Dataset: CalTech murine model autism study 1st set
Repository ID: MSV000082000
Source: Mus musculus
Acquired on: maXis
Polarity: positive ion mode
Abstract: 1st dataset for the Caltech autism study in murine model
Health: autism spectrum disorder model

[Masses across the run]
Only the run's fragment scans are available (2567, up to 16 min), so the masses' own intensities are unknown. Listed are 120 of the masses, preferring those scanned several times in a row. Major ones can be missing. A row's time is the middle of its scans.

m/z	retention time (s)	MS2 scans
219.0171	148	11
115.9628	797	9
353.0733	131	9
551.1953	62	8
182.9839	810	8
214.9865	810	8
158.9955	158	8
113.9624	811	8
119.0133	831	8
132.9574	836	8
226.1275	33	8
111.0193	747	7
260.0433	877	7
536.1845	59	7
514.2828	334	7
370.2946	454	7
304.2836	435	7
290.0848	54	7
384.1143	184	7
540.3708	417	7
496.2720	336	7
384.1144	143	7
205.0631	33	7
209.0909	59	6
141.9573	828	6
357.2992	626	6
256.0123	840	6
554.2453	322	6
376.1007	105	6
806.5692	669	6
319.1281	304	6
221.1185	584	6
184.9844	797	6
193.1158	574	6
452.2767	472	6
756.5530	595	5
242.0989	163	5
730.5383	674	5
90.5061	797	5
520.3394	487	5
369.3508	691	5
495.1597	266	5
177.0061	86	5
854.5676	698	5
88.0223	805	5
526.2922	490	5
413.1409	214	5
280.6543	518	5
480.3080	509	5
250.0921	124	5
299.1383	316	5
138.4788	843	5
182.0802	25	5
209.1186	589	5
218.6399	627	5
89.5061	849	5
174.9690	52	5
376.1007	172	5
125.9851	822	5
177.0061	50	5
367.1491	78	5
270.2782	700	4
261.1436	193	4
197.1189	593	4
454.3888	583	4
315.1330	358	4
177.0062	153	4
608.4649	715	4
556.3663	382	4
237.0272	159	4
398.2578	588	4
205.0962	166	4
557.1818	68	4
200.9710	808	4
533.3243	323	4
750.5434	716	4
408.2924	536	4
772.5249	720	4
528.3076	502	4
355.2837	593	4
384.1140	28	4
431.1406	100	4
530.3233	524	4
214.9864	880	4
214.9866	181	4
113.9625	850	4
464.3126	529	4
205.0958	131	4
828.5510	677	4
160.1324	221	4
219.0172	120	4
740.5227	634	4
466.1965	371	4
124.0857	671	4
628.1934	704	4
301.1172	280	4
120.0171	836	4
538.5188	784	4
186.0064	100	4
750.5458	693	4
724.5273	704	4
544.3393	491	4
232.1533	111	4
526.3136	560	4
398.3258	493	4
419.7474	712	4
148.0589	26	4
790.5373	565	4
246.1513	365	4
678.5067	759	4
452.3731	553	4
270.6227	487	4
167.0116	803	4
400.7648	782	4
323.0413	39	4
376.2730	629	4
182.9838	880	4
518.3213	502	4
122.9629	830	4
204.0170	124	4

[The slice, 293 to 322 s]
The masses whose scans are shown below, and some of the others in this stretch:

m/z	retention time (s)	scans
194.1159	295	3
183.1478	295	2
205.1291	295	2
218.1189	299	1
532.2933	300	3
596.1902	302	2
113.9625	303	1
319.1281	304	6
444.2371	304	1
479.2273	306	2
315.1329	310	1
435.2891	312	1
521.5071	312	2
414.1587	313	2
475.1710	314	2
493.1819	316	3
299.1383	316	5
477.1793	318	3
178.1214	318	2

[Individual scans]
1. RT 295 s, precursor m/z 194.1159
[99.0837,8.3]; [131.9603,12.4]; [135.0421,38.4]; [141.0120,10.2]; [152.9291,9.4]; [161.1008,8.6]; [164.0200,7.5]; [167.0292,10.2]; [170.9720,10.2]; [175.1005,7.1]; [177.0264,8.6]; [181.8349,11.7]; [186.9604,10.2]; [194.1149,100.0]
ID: Tentative composition C11H16NO2+. This scan alone may not settle the call.

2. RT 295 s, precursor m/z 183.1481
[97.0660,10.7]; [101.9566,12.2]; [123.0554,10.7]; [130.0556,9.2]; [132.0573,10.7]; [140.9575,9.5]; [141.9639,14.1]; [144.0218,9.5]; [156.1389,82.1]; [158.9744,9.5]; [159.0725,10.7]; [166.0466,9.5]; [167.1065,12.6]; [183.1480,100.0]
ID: Ion formula C10H19N2O+; adduct and structure open. This scan alone may not settle the call.

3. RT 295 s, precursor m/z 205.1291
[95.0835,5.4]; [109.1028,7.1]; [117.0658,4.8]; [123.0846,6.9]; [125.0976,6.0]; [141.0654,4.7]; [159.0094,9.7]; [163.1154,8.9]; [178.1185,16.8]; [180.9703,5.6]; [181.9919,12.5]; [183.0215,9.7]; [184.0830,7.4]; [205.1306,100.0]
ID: Tentative composition C10H18N2NaO+. This scan alone may not settle the call.

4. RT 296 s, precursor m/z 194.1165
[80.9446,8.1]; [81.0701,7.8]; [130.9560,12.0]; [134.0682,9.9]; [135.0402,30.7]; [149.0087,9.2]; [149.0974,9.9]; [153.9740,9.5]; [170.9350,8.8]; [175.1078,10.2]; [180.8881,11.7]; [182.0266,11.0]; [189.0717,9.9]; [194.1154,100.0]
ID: Likely formula C11H15NO2 ([M+H]+, ion C11H16NO2+).

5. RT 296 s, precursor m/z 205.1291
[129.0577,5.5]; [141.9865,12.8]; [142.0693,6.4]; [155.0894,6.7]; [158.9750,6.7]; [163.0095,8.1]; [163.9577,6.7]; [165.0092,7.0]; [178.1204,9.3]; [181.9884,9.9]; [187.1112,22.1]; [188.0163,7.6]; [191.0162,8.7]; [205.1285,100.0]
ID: Tentative composition C10H18N2NaO+. This scan alone may not settle the call.

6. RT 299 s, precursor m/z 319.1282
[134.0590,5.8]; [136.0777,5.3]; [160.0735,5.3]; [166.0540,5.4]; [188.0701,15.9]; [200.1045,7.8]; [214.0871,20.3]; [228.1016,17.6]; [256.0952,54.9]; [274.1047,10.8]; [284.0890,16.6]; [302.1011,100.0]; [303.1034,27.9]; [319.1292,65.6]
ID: Ion formula C16H19N2O5+; adduct and structure open.
Fragment ions: 134.0590 C8H8NO+ | 160.0735 C10H10NO+ | 188.0701 C11H10NO2+ | 200.1045 C13H14NO+ | 228.1016 C14H14NO2+ | 256.0952 C15H14NO3+ | 274.1047 C15H16NO4+ | 284.0890 C16H14NO4+ | 302.1011 C16H16NO5+ | 319.1292 C16H19N2O5+ (precursor)

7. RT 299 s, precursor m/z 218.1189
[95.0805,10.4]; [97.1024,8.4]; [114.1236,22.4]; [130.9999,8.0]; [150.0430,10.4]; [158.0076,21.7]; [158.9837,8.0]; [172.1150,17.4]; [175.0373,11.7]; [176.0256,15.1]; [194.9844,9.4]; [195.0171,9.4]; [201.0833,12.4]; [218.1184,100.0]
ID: Tentative composition C10H20NO2S+. This scan alone may not settle the call.

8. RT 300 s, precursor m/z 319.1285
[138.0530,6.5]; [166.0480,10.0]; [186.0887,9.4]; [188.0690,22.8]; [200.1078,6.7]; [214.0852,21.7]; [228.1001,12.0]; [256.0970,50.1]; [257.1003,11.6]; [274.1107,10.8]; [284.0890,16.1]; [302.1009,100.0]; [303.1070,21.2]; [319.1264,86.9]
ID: Ion formula C16H19N2O5+; adduct and structure open.
Fragment ions: 138.0530 C7H8NO2+ | 166.0480 C8H8NO3+ | 188.0690 C11H10NO2+ | 214.0852 C13H12NO2+ | 228.1001 C14H14NO2+ | 256.0970 C15H14NO3+ | 284.0890 C16H14NO4+ | 302.1009 C16H16NO5+

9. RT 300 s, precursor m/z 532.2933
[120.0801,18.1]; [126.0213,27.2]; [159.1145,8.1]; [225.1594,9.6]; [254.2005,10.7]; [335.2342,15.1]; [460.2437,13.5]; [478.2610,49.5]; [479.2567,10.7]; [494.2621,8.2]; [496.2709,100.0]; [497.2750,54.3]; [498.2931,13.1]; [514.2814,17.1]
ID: Tentative composition C26H46NO8S+.
Fragment ions: 120.0801 C8H10N+ | 126.0213 C2H8NO3S+ | 254.2005 C19H26+• | 335.2342 C24H31O+ | 460.2437 C23H40O7S+• | 478.2610 C26H40NO5S+ | 496.2709 C26H42NO6S+ | 497.2750 C26H43NO6S+• | 514.2814 C26H44NO7S+
Chance of each structure for C26H45NO8S [M+H]+: 0.22 CCC12CCC(O)CC1C(O)C(O)C1C3CCC(C(C)CCC(=O)NCCS(=O)(=O)O)C3C(O)CC12 | 0.13 CC(CC(O)C(=O)NCCS(=O)(=O)O)C1CC(O)C2C3C(O)CC4CC(O)CCC4(C)C3CCC12C | 0.10 CC(CCC(=O)NCCS(=O)(=O)O)C1CCC2C3C(O)CC4C(O)C(O)CCC4(C)C3CC(O)C12C | 0.05 CC(CC(O)C(=O)NCCS(=O)(=O)O)C1CCC2C3C(O)CC4CC(O)CCC4(C)C3CC(O)C12C | 0.50 not listed

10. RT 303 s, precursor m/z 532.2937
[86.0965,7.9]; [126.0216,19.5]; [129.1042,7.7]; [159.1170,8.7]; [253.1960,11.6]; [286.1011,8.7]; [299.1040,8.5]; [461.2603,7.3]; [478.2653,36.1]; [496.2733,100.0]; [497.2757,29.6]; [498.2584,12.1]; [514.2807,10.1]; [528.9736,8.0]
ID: Tentative composition C26H46NO8S+. This scan alone may not settle the call.

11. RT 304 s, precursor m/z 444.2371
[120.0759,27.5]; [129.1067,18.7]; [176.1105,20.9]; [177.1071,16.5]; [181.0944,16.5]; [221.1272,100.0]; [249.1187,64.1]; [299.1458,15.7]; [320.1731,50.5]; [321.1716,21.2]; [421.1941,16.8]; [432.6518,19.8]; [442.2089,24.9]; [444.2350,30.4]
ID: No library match. No confident formula.

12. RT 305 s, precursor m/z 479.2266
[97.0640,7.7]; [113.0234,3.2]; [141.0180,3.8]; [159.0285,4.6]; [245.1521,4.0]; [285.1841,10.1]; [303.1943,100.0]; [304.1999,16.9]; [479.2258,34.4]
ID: Tentative composition C25H35O9+. This scan alone may not settle the call.
Fragment ions: 97.0640 C6H9O+ | 159.0285 C6H7O5+ | 285.1841 C19H25O2+ | 303.1943 C19H27O3+ | 479.2258 C25H35O9+ (precursor)
Chance of each structure for C25H34O9 [M+H]+: 0.14 4-Hadg, CC12CCC3C(CCC4=C(OC5OC(C(=O)O)C(O)C(O)C5O)C(=O)CCC43C)C1CCC2=O | 0.86 not listed

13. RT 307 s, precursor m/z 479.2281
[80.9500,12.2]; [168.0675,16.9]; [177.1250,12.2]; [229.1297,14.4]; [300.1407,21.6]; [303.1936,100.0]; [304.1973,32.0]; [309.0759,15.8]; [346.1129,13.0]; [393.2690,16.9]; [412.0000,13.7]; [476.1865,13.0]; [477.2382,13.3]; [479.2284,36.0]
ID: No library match. No confident formula. Precursor loses C6H8O6 to 303.1936.

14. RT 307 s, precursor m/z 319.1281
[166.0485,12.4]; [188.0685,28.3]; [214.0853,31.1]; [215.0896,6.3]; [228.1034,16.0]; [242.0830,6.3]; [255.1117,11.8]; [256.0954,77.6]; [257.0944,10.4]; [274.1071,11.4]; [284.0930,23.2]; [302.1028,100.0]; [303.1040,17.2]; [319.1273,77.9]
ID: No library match. No confident formula. Precursor loses CH3NO to 274.1071, CH2O2 + H2O to 255.1117.

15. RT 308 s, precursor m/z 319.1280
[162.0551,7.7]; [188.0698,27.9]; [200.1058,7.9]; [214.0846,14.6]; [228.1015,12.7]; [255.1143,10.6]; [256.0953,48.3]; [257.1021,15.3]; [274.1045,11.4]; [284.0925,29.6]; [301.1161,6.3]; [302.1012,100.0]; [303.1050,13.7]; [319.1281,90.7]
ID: Ion formula C16H19N2O5+; adduct and structure open.
Fragment ions: 162.0551 C9H8NO2+ | 188.0698 C11H10NO2+ | 200.1058 C13H14NO+ | 214.0846 C13H12NO2+ | 228.1015 C14H14NO2+ | 256.0953 C15H14NO3+ | 257.1021 C15H15NO3+• | 274.1045 C15H16NO4+ | 301.1161 C16H17N2O4+ | 302.1012 C16H16NO5+ | 319.1281 C16H19N2O5+ (precursor)

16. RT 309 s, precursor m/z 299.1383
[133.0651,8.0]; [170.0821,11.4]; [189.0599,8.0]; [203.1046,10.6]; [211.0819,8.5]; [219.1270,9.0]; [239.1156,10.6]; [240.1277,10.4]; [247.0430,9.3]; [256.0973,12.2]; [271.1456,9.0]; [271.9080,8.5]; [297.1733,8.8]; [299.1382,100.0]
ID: Likely formula C17H18N2O3 ([M+H]+, ion C17H19N2O3+).

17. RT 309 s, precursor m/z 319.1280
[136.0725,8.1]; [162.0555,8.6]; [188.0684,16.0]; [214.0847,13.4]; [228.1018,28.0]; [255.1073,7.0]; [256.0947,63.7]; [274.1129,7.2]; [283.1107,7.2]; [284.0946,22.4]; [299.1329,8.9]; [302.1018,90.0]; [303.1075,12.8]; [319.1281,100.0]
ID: Ion formula C16H19N2O5+; adduct and structure open.
Fragment ions: 188.0684 C11H10NO2+ | 214.0847 C13H12NO2+ | 228.1018 C14H14NO2+ | 256.0947 C15H14NO3+ | 302.1018 C16H16NO5+ | 319.1281 C16H19N2O5+ (precursor)

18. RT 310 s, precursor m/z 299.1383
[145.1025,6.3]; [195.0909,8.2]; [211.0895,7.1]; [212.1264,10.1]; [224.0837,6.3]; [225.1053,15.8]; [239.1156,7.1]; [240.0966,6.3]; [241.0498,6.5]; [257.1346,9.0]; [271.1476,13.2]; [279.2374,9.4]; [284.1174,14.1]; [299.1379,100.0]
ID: Tentative composition C17H19N2O3+.

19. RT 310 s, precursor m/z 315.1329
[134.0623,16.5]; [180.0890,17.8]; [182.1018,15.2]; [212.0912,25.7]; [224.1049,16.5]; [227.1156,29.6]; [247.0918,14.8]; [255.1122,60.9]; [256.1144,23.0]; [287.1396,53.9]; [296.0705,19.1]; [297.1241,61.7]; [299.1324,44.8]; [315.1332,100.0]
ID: Likely formula C17H18N2O4 ([M+H]+, ion C17H19N2O4+).

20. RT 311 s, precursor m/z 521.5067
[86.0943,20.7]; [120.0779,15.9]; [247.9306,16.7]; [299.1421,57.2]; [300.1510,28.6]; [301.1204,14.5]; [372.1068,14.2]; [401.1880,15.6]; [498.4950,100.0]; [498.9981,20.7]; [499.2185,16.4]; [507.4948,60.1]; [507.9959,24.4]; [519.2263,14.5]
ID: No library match. No confident formula.

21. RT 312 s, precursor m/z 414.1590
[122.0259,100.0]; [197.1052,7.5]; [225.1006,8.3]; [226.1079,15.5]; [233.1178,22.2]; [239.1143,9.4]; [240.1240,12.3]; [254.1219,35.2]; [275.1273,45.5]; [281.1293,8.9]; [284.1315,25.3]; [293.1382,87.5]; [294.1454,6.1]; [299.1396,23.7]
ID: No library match. No confident formula.

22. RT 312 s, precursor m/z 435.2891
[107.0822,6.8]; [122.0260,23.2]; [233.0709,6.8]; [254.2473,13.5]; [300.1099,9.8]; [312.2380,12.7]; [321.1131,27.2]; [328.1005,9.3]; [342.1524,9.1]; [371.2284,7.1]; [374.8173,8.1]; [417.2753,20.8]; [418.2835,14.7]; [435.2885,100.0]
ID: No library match. No confident formula. Precursor loses H2O to 417.2753.

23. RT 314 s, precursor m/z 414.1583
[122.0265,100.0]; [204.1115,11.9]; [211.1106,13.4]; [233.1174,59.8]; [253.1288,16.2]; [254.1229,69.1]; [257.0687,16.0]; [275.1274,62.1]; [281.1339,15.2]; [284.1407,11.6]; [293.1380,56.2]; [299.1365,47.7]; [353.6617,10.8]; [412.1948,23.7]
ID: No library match. No confident formula.

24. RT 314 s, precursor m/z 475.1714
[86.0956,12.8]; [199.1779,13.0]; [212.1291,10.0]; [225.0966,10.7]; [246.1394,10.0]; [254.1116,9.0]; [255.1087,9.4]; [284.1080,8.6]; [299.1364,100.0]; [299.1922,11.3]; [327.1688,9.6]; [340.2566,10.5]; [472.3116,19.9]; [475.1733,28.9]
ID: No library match. No confident formula. Precursor loses C6H8O6 to 299.1364. By mass alone: 86.0956 C5H12N+.

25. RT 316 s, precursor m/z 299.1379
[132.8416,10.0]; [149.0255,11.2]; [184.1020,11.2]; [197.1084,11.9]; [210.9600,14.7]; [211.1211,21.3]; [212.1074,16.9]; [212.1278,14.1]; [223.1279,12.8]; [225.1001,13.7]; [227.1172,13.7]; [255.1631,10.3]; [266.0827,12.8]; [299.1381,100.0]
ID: Tentative composition C17H19N2O3+.

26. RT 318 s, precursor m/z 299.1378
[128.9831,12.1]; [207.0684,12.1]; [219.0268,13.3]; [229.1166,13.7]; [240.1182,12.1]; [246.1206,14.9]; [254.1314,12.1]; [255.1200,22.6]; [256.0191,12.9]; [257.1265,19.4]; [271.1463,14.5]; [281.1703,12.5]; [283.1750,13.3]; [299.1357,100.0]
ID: Tentative composition C17H19N2O3+.

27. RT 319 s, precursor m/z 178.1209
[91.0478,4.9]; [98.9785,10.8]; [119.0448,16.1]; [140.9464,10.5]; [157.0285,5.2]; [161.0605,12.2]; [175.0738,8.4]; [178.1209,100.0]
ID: Ion formula C11H16NO+; adduct and structure open. This scan alone may not settle the call.

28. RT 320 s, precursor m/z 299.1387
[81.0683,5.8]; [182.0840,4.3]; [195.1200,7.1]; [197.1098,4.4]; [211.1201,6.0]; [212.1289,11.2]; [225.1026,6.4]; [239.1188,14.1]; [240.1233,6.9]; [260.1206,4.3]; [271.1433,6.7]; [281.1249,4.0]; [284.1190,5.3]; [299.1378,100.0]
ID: Likely formula C17H18N2O3 ([M+H]+, ion C17H19N2O3+).

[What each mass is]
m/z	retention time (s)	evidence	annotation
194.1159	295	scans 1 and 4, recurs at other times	probably C11H15NO2 [M+H]+ (perhaps background, or a peak's tail)
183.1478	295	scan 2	probably C10H19N2O+
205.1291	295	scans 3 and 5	tentatively C10H18N2NaO+
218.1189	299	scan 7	tentatively C10H20NO2S+
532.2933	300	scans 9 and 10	tentatively C26H46NO8S+
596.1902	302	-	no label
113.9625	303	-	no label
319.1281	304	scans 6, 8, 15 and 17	C16H19N2O5+
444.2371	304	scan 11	no label
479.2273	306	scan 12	tentatively C25H35O9+
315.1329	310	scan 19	probably C17H18N2O4 [M+H]+
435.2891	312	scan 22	no label
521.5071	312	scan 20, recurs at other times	no label (perhaps background, or a peak's tail)
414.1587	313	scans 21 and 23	no label
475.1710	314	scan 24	no label
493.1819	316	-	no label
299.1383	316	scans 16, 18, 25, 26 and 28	probably C17H18N2O3 [M+H]+
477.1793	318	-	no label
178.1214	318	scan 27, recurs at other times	probably C11H16NO+ (perhaps background, or a peak's tail)